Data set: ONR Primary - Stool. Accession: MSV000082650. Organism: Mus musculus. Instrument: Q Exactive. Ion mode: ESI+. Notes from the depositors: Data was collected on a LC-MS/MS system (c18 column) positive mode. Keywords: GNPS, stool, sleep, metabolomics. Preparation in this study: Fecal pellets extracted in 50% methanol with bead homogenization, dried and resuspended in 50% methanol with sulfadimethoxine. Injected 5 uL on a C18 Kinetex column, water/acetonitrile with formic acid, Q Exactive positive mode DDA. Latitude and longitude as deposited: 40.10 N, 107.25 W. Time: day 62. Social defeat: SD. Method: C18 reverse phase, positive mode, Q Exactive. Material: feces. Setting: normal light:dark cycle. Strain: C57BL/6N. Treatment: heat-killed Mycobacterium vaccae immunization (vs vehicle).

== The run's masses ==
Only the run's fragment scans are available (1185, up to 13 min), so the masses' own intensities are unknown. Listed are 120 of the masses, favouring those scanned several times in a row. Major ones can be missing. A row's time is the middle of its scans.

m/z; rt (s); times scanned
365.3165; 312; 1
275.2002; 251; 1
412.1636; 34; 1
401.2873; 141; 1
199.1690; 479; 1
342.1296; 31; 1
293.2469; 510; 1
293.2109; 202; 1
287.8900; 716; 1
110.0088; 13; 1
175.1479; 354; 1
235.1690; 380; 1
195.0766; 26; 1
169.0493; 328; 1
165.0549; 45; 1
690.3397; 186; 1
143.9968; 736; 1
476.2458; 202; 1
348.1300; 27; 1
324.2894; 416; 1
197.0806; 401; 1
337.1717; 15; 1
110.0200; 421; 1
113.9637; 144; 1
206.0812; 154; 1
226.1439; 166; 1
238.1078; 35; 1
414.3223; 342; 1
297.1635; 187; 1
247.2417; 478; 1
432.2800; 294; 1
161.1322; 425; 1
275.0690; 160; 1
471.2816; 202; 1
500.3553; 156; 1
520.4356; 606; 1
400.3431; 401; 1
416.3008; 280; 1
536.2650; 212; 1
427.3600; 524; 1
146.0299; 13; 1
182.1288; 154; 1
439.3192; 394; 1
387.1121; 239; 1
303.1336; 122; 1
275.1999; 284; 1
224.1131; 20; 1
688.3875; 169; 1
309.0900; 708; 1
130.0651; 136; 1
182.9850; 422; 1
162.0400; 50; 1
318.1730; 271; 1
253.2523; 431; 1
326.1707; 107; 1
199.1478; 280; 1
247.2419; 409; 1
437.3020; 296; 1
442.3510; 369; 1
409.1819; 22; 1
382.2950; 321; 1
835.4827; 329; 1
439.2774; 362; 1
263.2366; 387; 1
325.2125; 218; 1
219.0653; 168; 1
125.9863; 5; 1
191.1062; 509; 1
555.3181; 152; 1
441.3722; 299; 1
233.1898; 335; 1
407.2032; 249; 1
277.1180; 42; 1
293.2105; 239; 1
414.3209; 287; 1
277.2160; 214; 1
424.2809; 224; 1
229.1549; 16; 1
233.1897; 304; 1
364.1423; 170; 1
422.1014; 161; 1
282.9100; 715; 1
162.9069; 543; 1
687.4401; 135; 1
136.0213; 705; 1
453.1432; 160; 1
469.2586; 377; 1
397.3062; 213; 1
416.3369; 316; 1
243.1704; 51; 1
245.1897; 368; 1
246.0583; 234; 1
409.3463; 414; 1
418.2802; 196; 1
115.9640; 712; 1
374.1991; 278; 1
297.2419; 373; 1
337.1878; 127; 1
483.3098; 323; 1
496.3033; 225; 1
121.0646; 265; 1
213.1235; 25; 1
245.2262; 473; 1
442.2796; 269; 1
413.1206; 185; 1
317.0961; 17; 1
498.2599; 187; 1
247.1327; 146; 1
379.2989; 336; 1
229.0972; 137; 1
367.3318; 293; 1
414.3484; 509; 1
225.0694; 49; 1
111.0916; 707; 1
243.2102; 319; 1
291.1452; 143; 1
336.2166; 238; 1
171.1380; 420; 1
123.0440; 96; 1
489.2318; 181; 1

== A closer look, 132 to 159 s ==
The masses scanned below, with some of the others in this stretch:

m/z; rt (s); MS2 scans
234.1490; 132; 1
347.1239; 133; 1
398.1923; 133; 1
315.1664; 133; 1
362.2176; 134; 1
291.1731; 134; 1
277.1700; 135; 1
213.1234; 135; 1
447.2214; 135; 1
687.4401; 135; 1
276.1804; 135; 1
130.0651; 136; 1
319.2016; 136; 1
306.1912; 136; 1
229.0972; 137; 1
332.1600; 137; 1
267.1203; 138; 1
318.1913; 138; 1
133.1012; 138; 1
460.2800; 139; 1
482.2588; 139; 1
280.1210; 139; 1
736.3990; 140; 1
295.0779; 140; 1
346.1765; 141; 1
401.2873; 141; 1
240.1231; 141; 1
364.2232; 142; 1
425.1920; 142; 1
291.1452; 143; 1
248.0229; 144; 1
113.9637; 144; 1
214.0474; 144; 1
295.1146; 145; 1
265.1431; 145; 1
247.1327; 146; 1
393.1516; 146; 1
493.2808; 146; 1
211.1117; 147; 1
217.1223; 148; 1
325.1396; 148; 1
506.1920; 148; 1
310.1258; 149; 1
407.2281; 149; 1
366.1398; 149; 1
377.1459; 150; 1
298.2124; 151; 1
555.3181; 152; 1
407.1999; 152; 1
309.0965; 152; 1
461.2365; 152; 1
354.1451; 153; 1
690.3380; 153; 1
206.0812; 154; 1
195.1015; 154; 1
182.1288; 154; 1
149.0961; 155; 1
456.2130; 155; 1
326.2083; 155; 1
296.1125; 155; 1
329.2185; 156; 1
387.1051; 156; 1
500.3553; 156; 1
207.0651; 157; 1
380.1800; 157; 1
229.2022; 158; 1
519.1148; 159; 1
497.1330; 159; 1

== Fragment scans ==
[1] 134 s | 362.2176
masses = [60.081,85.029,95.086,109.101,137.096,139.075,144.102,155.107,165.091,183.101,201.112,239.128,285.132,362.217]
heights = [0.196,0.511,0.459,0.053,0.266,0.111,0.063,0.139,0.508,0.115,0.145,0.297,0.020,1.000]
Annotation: Lipid CAR 10:1;O3 (C17H31NO7, [M+H]+); chains and positions are not fixed.
Assigned peaks: 362.217 precursor; 201.112 C10H17O4+; 183.101 C10H15O3+; 165.091 C10H13O2+; 155.107 C9H15O2+; 144.102 C7H14NO2+; 139.075 C8H11O2+; 137.096 C9H13O+; 109.101 C8H13+; 95.086 C7H11+; 85.029 C4H5O2+; 60.081 C3H10N+

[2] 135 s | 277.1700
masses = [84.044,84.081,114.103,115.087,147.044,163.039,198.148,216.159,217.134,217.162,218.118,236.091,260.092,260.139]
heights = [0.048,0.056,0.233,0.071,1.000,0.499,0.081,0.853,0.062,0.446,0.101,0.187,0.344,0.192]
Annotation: Low-mass fragments fit 115.087 C5H11N2O+, 114.103 C5H12N3+, 84.081 C5H10N+.

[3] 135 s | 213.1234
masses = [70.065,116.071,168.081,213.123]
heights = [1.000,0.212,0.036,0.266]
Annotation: [M+H]+ of C10H16N2O3; a weak lead is Pro-Pro, O=C(O)C1CCCN1C(=O)C1CCCN1 or something close to it.
Assigned peaks: 213.123 precursor; 116.071 C5H10NO2+ (loss of C5H7NO); 70.065 C4H8N+

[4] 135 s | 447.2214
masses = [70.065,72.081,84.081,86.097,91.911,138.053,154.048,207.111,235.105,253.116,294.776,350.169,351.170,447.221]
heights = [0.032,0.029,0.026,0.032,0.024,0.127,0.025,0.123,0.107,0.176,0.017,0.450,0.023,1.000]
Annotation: Appears at about the same time as scan 3, and together they fit one molecule, C10H16N2O3, as [M+H]+ there and [2M+Na]+ here. So this ion is probably C20H32N4NaO6+.
Assigned peaks: 447.221 precursor; 350.169 C15H25N3NaO5+ (loss of C5H7NO); 253.116 C10H18N2NaO4+; 235.105 C10H16N2NaO3+; 207.111 C9H16N2NaO2+; 138.053 C5H9NNaO2+; 86.097 C5H12N+; 84.081 C5H10N+; 72.081 C4H10N+; 70.065 C4H8N+

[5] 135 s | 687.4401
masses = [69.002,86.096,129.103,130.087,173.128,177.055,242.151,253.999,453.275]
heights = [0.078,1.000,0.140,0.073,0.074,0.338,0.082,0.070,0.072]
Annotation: Ion C31H59N8O9+, likely [M+H]+ of C31H58N8O9; structure open. A better scan would help confirm this.
Assigned peaks: 177.055 C10H9O3+; 173.128 C8H17N2O2+; 130.087 C6H12NO2+; 129.103 C6H13N2O+; 86.096 C5H12N+

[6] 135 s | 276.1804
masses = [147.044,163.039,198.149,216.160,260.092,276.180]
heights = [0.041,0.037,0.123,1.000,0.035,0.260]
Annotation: Ion C13H26NO5+, likely [M+H]+ of C13H25NO5; structure open.
Assigned peaks: 276.180 precursor; 216.160 C11H22NO3+ (loss of C2H4O2); 198.149 C11H20NO2+ (loss of C2H6O3); 147.044 C9H7O2+

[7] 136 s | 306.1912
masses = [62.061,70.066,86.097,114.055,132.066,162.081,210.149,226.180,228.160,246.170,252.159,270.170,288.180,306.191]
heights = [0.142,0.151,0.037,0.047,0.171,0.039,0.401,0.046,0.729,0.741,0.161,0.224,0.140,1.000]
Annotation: Ion C14H28NO6+, likely [M+H]+ of C14H27NO6; structure open.
Assigned peaks: 306.191 precursor; 288.180 C14H26NO5+ (loss of H2O); 270.170 C14H24NO4+ (loss of 2 H2O); 252.159 C14H22NO3+ (loss of 3 H2O); 246.170 C12H24NO4+ (loss of C2H4O2); 228.160 C12H22NO3+ (loss of C2H6O3); 226.180 C13H24NO2+ (loss of CH4O4); 210.149 C12H20NO2+; 132.066 C5H10NO3+; 114.055 C5H8NO2+; 86.097 C5H12N+; 70.066 C4H8N+; 62.061 C2H8NO+

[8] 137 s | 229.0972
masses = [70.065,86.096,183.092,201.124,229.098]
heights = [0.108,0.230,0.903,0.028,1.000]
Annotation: Ion formula probably C13H13N2O2+.
Assigned peaks: 229.098 precursor; 183.092 C12H11N2+ (loss of CH2O2); 70.065 C4H8N+
Structure candidates for C13H12N2O2 [M+H]+, most likely first: CC1=NC(C(=O)O)Cc2c1[nH]c1ccccc21 0.32; something else 0.68

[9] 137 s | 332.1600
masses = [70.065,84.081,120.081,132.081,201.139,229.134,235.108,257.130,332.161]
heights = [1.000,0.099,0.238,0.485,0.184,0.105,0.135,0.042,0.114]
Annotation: C17H22N3O4+ fits the precursor's mass; [M+H]+ of C17H21N3O4. Structure not assigned.
Assigned peaks: 332.161 precursor; 235.108 C12H15N2O3+ (loss of C5H7NO); 229.134 C14H17N2O+; 201.139 C13H17N2+; 132.081 C9H10N+; 120.081 C8H10N+; 84.081 C5H10N+; 70.065 C4H8N+

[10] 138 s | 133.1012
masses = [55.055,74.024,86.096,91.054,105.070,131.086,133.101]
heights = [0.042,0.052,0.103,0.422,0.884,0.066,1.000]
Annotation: Level 4: C10H13+.
Assigned peaks: 133.101 precursor; 105.070 C8H9+ (loss of C2H4); 91.054 C7H7+ (loss of C3H6); 55.055 C4H7+ (loss of C6H6)

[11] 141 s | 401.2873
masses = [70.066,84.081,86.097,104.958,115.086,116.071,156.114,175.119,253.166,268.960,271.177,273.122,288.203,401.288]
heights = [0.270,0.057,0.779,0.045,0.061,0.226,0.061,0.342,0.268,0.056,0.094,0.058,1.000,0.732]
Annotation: isoleucylleucylarginine, CCC(C)C(N)C(=O)NC(CC(C)C)C(=O)NC(CCCN=C(N)N)C(=O)O or a close isomer (C18H36N6O4, [M+H]+). Class: Polypeptides.
Assigned peaks: 401.288 precursor; 288.203 C12H26N5O3+; 271.177 C12H23N4O3+; 253.166 C12H21N4O2+; 175.119 C6H15N4O2+; 156.114 C7H14N3O+; 116.071 C5H10NO2+; 115.086 C5H11N2O+; 86.097 C5H12N+; 84.081 C5H10N+; 70.066 C4H8N+

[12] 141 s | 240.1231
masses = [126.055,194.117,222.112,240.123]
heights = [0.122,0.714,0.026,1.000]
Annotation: Ion C12H18NO4+, likely [M+H]+ of C12H17NO4; structure open. Class: Carboxylic acids and derivatives.
Assigned peaks: 240.123 precursor; 194.117 C11H16NO2+ (loss of CH2O2); 126.055 C6H8NO2+

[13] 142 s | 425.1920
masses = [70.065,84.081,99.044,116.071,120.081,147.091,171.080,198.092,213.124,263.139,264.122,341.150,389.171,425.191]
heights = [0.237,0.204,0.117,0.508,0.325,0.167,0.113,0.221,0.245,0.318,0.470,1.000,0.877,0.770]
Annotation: Ion C20H29N2O8+, likely [M+H]+ of C20H28N2O8; structure open.
Assigned peaks: 425.191 precursor; 389.171 C20H25N2O6+ (loss of 2 H2O); 341.150 C19H21N2O4+; 264.122 C14H18NO4+; 263.139 C14H19N2O3+; 213.124 C10H17N2O3+; 198.092 C13H12NO+; 171.080 C12H11O+; 147.091 C9H11N2+; 120.081 C8H10N+; 116.071 C5H10NO2+; 99.044 C5H7O2+; 84.081 C5H10N+; 70.065 C4H8N+
Structure candidates for C20H28N2O8 [M+H]+, most likely first: O=C(CNC(Cc1ccccc1)C(=O)N1CCCC1C(=O)O)C(O)C(O)C(O)CO (in silico) 0.13; O=C(O)C1CCCN1C(=O)C(Cc1ccccc1)NCC1(O)OC(CO)C(O)C1O (in silico) 0.04; something else 0.83

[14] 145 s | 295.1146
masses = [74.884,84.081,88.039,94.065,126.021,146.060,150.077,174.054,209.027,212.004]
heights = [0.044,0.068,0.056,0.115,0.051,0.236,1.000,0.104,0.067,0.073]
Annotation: Ranked ion formulas (unconfirmed): C11H15N6O4+, score 0.54. If right, neutral C11H14N6O4, [M+H]+. If C11H15N6O4+: assigned ions: 150.077 C6H8N5+, 94.065 C6H8N+, 88.039 C3H6NO2+, 84.081 C5H10N+.

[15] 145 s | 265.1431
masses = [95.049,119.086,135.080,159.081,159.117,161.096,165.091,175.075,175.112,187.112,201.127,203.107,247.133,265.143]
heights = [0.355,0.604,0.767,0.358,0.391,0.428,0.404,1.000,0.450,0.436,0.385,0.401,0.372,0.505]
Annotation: Ion formula C15H21O4+; adduct and structure open.
Assigned peaks: 265.143 precursor; 247.133 C15H19O3+ (loss of H2O); 203.107 C13H15O2+ (loss of C2H6O2); 201.127 C14H17O+ (loss of CH2O2 + H2O); 187.112 C13H15O+ (loss of C2H6O3); 175.112 C12H15O+ (loss of C3H6O3); 175.075 C11H11O2+ (loss of C4H10O2); 165.091 C10H13O2+; 161.096 C11H13O+; 159.117 C12H15+; 159.081 C11H11O+; 135.080 C9H11O+; 119.086 C9H11+; 95.049 C6H7O+

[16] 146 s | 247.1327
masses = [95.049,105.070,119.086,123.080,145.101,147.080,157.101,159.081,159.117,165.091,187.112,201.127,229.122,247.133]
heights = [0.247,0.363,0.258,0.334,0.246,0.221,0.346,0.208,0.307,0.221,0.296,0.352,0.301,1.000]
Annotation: Ion formula C15H19O3+; adduct and structure open. Class: Prenol lipids.
Assigned peaks: 247.133 precursor; 229.122 C15H17O2+ (loss of H2O); 201.127 C14H17O+ (loss of CH2O2); 187.112 C13H15O+ (loss of C2H4O2); 165.091 C10H13O2+ (loss of C5H6O); 159.117 C12H15+ (loss of C3H4O3); 159.081 C11H11O+ (loss of C4H8O2); 157.101 C12H13+ (loss of C3H6O3); 147.080 C10H11O+; 145.101 C11H13+; 123.080 C8H11O+; 119.086 C9H11+; 105.070 C8H9+; 95.049 C6H7O+

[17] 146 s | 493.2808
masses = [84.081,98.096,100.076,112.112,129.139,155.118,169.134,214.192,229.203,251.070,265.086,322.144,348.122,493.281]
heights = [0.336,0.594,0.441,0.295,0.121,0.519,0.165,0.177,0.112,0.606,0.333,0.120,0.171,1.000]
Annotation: Ion C28H37N4O4+, likely [M+H]+ of C28H36N4O4; structure open.
Assigned peaks: 493.281 precursor; 348.122 C21H18NO4+; 322.144 C20H20NO3+; 265.086 C17H13O3+; 251.070 C16H11O3+; 229.203 C11H25N4O+; 214.192 C11H24N3O+; 169.134 C9H17N2O+; 155.118 C8H15N2O+; 129.139 C7H17N2+; 112.112 C7H14N+; 100.076 C5H10NO+; 98.096 C6H12N+; 84.081 C5H10N+
Structure candidates for C28H36N4O4 [M+H]+, most likely first: O=C1C2c3cc(ccc3OC2c2ccc(O)cc2)C2CC(O)=NCCCN1CCCCNCCCN2 0.28; O=C1CC2NCCCNCCCCN(CCCN1)C(=O)C=Cc1ccc(O)c(c1)Oc1ccc2cc1 0.17; O=C1CC2NCCCCNCCCN(CCCN1)C(=O)C1c3cc2ccc3OC1c1ccc(O)cc1 0.05; O=C1CC2NCCCNCCCCN(CCCN1)C(=O)C1c3c(cccc32)OC1c1ccc(O)cc1 0.04; something else 0.46

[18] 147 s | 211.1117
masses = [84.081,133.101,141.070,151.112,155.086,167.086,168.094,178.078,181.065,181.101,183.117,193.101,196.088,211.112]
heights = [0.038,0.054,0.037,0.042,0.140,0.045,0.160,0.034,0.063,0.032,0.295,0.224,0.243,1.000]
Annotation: Level 4: C15H15O+.
Assigned peaks: 211.112 precursor; 196.088 C14H12O+•; 193.101 C15H13+ (loss of H2O); 183.117 C14H15+ (loss of CO); 181.101 C14H13+ (loss of CH2O); 181.065 C13H9O+ (loss of C2H6); 178.078 C14H10+•; 168.094 C13H12+•; 167.086 C13H11+ (loss of C2H4O); 155.086 C12H11+ (loss of C3H4O); 141.070 C11H9+ (loss of C4H6O)

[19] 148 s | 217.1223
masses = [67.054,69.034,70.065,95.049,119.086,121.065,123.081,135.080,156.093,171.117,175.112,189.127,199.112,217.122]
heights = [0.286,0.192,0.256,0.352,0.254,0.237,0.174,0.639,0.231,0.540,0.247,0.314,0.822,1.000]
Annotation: Precursor loses H2O to 199.112, CO to 189.127, C2H2O to 175.112, CH2O2 to 171.117. Low-mass fragments fit 171.117 C13H15+, 135.080 C9H11O+, 123.081 C8H11O+, 121.065 C8H9O+, 119.086 C9H11+, 95.049 C6H7O+, 70.065 C4H8N+, 69.034 C4H5O+, 67.054 C5H7+.

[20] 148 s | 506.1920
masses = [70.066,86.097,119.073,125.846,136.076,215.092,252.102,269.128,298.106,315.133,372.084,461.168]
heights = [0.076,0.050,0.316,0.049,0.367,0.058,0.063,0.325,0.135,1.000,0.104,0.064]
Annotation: Ion C27H28N3O7+, likely [M+H]+ of C27H27N3O7; structure open. Class: Carboxylic acids and derivatives.
Assigned peaks: 372.084 C17H14N3O7+; 315.133 C17H19N2O4+; 298.106 C14H18O7+•; 269.128 C16H17N2O2+; 252.102 C16H14NO2+; 215.092 C10H15O5+; 136.076 C8H10NO+; 119.073 C8H9N+•; 86.097 C5H12N+; 70.066 C4H8N+

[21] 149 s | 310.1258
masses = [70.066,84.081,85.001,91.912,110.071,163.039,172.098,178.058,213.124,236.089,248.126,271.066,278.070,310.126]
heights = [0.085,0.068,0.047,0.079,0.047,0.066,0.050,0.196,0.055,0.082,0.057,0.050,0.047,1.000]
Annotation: Low-mass fragments fit 110.071 C5H8N3+, 84.081 C5H10N+, 70.066 C4H8N+.

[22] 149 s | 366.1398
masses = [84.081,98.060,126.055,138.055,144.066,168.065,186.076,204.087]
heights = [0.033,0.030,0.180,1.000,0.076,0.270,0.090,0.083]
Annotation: [M+H-H2O]+, C14H25NO11, OC1C(NC(C)=O)C(O)OC(CO)C1OC1OC(CO)C(O)C(O)C1O, Gal.beta.1-4GlcNAc [level 2] Ambiguous: Glycan Lacto-N-biose (CC(=O)NC1C(O)OC(CO)C(O)C1OC1OC(CO)C(O)C(O)C1O) fits too.
Assigned peaks: 204.087 C8H14NO5+; 186.076 C8H12NO4+; 168.065 C8H10NO3+; 144.066 C6H10NO3+; 138.055 C7H8NO2+; 126.055 C6H8NO2+

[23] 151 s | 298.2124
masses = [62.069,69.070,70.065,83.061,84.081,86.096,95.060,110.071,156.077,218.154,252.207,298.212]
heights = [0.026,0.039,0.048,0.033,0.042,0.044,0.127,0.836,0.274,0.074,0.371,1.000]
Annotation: Ion C15H28N3O3+, likely [M+H]+ of C15H27N3O3; structure open. Class: Carboxylic acids and derivatives.
Assigned peaks: 298.212 precursor; 252.207 C14H26N3O+ (loss of CH2O2); 218.154 C14H20NO+; 156.077 C6H10N3O2+; 110.071 C5H8N3+; 95.060 C5H7N2+; 86.096 C5H12N+; 84.081 C5H10N+; 70.065 C4H8N+; 69.070 C5H9+

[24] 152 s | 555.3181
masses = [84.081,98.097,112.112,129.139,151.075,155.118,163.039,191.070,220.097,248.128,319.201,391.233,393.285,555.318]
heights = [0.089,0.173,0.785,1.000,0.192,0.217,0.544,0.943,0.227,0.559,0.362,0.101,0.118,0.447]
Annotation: Ion C30H43N4O6+, likely [M+H]+ of C30H42N4O6; structure open.
Assigned peaks: 555.318 precursor; 393.285 C21H37N4O3+; 391.233 C20H31N4O4+; 319.201 C18H27N2O3+; 248.128 C14H18NO3+; 220.097 C12H14NO3+; 191.070 C11H11O3+; 163.039 C9H7O3+; 155.118 C8H15N2O+; 151.075 C9H11O2+; 129.139 C7H17N2+; 112.112 C7H14N+; 98.097 C6H12N+; 84.081 C5H10N+

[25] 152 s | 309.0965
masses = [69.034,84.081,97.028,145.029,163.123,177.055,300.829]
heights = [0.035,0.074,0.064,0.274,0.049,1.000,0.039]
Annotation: Ion formula C15H17O7+; adduct and structure open.
Assigned peaks: 177.055 C10H9O3+; 145.029 C9H5O2+; 97.028 C5H5O2+

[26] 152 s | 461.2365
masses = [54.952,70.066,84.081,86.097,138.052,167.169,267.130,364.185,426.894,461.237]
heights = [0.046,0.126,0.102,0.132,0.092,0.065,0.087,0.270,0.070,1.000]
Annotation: Ion C21H34N4NaO6+, likely [M+Na]+ of C21H34N4O6; structure open.
Assigned peaks: 461.237 precursor; 364.185 C16H27N3NaO5+ (loss of C5H7NO); 267.130 C8H19N4O6+; 138.052 C5H9NNaO2+; 86.097 C5H12N+; 84.081 C5H10N+; 70.066 C4H8N+

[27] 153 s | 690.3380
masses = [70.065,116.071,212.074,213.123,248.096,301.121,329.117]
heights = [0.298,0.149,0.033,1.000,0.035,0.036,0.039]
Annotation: Ion formula C30H52N5O11S+; adduct and structure open.
Assigned peaks: 213.123 C10H17N2O3+; 116.071 C5H10NO2+; 70.065 C4H8N+

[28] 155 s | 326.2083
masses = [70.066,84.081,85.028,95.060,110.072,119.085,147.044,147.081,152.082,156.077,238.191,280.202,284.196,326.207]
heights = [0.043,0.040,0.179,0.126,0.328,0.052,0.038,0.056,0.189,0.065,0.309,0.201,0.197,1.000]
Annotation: Ion C16H28N3O4+, likely [M+H]+ of C16H27N3O4; structure open.
Assigned peaks: 326.207 precursor; 284.196 C14H26N3O3+ (loss of C2H2O); 280.202 C15H26N3O2+ (loss of CH2O2); 238.191 C13H24N3O+ (loss of C3H4O3); 156.077 C6H10N3O2+; 152.082 C7H10N3O+; 147.081 C10H11O+; 147.044 C9H7O2+; 119.085 C9H11+; 110.072 C5H8N3+; 95.060 C5H7N2+; 85.028 C4H5O2+; 84.081 C5H10N+; 70.066 C4H8N+

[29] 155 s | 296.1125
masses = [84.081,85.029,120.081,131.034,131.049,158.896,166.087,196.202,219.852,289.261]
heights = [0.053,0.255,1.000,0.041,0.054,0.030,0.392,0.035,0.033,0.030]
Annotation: Ion C14H18NO6+, likely [M+H]+ of C14H17NO6; structure open.
Assigned peaks: 166.087 C9H12NO2+; 131.049 C9H7O+; 131.034 C5H7O4+; 120.081 C8H10N+; 85.029 C4H5O2+; 84.081 C5H10N+
Structure candidates for C14H17NO6 [M+H]+, most likely first: O=C(CCC(O)C(=O)O)NC(Cc1ccccc1)C(=O)O (in silico) 0.20; 2-[[(1R)-1-carboxy-2-phenylethyl]amino]pentanedioic acid, O=C(O)CCC(NC(Cc1ccccc1)C(=O)O)C(=O)O 0.03; something else 0.77

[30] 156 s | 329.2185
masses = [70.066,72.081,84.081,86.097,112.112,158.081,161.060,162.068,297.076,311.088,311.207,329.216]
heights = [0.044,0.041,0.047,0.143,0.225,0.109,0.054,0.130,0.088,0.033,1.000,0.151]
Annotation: Ranked ion formulas (unconfirmed): C15H29N4O4+, score 0.83. If right, neutral C15H28N4O4, [M+H]+. If C15H29N4O4+: assigned product ions: 311.207 C15H27N4O3+, 161.060 C10H9O2+, 158.081 C7H12NO3+, 112.112 C7H14N+, 86.097 C5H12N+, 84.081 C5H10N+, 72.081 C4H10N+, 70.066 C4H8N+.

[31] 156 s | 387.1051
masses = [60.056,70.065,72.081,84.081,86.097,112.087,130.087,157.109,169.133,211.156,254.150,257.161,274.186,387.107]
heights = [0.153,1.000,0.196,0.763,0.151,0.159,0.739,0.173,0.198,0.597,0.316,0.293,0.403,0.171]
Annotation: Low-mass fragments fit 169.133 C9H17N2O+, 130.087 C6H12NO2+, 112.087 C5H10N3+, 86.097 C5H12N+, 84.081 C5H10N+, 72.081 C4H10N+, 70.065 C4H8N+.

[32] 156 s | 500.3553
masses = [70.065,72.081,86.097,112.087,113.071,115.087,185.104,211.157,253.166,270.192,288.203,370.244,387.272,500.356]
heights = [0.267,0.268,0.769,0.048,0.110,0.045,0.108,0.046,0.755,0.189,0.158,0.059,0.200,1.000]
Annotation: Ion C23H46N7O5+, likely [M+H]+ of C23H45N7O5; structure open.
Assigned peaks: 500.356 precursor; 387.272 C17H35N6O4+; 370.244 C17H32N5O4+; 288.203 C12H26N5O3+; 270.192 C12H24N5O2+; 253.166 C12H21N4O2+; 185.104 C7H13N4O2+; 115.087 C5H11N2O+; 113.071 C5H9N2O+; 112.087 C5H10N3+; 86.097 C5H12N+; 72.081 C4H10N+; 70.065 C4H8N+

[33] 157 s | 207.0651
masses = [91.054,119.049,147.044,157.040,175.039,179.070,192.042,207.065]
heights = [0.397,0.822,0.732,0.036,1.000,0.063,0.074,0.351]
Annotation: Ion formula C11H11O4+; adduct and structure open.
Assigned peaks: 207.065 precursor; 179.070 C10H11O3+ (loss of CO); 175.039 C10H7O3+ (loss of CH4O); 147.044 C9H7O2+ (loss of C2H4O2); 119.049 C8H7O+ (loss of C3H4O3); 91.054 C7H7+

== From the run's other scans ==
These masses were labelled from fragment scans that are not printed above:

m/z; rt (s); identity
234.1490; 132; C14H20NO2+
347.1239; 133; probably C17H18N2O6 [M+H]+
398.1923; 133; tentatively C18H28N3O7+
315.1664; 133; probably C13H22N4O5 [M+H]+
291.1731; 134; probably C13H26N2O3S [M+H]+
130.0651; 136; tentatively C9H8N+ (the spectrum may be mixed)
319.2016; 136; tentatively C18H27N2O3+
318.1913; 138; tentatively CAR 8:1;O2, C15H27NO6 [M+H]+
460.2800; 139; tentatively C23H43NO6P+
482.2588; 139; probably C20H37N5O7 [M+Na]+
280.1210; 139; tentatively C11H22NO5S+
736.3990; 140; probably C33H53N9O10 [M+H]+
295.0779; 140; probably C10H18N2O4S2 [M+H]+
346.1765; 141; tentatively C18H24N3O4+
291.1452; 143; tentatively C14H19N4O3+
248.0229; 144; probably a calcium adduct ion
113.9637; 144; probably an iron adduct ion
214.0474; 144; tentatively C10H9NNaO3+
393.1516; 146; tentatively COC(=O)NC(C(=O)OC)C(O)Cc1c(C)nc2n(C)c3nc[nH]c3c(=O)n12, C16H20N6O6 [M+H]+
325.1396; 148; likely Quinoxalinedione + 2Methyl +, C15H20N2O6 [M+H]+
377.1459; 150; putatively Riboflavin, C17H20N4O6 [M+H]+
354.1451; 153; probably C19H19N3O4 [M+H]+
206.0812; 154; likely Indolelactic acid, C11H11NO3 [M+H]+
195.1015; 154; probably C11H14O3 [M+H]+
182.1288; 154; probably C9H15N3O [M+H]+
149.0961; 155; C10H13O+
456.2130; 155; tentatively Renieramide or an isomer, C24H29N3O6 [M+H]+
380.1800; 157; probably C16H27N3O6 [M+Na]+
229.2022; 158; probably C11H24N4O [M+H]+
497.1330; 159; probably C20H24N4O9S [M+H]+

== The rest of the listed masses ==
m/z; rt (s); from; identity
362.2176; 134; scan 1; CAR 10:1;O3, C17H31NO7 [M+H]+
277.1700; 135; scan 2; unassigned
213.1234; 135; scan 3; tentatively Pro-Pro or an isomer, C10H16N2O3 [M+H]+
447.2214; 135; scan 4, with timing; probably [2M+Na]+ of the molecule that gives 213.1234 (tentatively Pro-Pro or an isomer)
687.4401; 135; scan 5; probably C31H58N8O9 [M+H]+
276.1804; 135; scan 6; probably C13H25NO5 [M+H]+
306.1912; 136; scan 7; probably C14H27NO6 [M+H]+
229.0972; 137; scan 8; tentatively C13H13N2O2+
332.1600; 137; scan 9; probably C17H21N3O4 [M+H]+
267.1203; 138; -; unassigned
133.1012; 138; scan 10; C10H13+
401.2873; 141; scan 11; isoleucylleucylarginine or an isomer, C18H36N6O4 [M+H]+
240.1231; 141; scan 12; probably C12H17NO4 [M+H]+
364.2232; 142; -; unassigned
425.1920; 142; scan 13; probably C20H28N2O8 [M+H]+
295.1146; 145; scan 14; unassigned
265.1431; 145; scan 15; C15H21O4+
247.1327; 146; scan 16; C15H19O3+
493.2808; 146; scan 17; probably C28H36N4O4 [M+H]+
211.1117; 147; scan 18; C15H15O+
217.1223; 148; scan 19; unassigned
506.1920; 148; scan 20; probably C27H27N3O7 [M+H]+
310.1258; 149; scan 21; unassigned
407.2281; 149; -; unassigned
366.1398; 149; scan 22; putatively Gal.beta.1-4GlcNAc or an isomer, C14H25NO11 [M+H-H2O]+
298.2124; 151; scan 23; probably C15H27N3O3 [M+H]+
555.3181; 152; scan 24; probably C30H42N4O6 [M+H]+
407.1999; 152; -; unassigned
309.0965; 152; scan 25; C15H17O7+
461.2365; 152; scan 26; probably C21H34N4O6 [M+Na]+
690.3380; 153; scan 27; C30H52N5O11S+
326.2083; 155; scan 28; probably C16H27N3O4 [M+H]+
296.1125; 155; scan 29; probably C14H17NO6 [M+H]+
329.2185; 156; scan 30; unassigned
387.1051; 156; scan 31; unassigned
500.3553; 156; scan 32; probably C23H45N7O5 [M+H]+
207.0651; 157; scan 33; C11H11O4+
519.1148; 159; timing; probably [M+Na]+ of the molecule that gives 497.1330 (C20H24N4O9S)

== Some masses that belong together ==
- At 135 s, 2 masses probably come from one molecule, tentatively Pro-Pro or an isomer (C10H16N2O3): 213.1234 [M+H]+ and 447.2214 [2M+Na]+.
- At 159 s, 2 masses probably come from one molecule, C20H24N4O9S: 497.1330 [M+H]+ and 519.1148 [M+Na]+.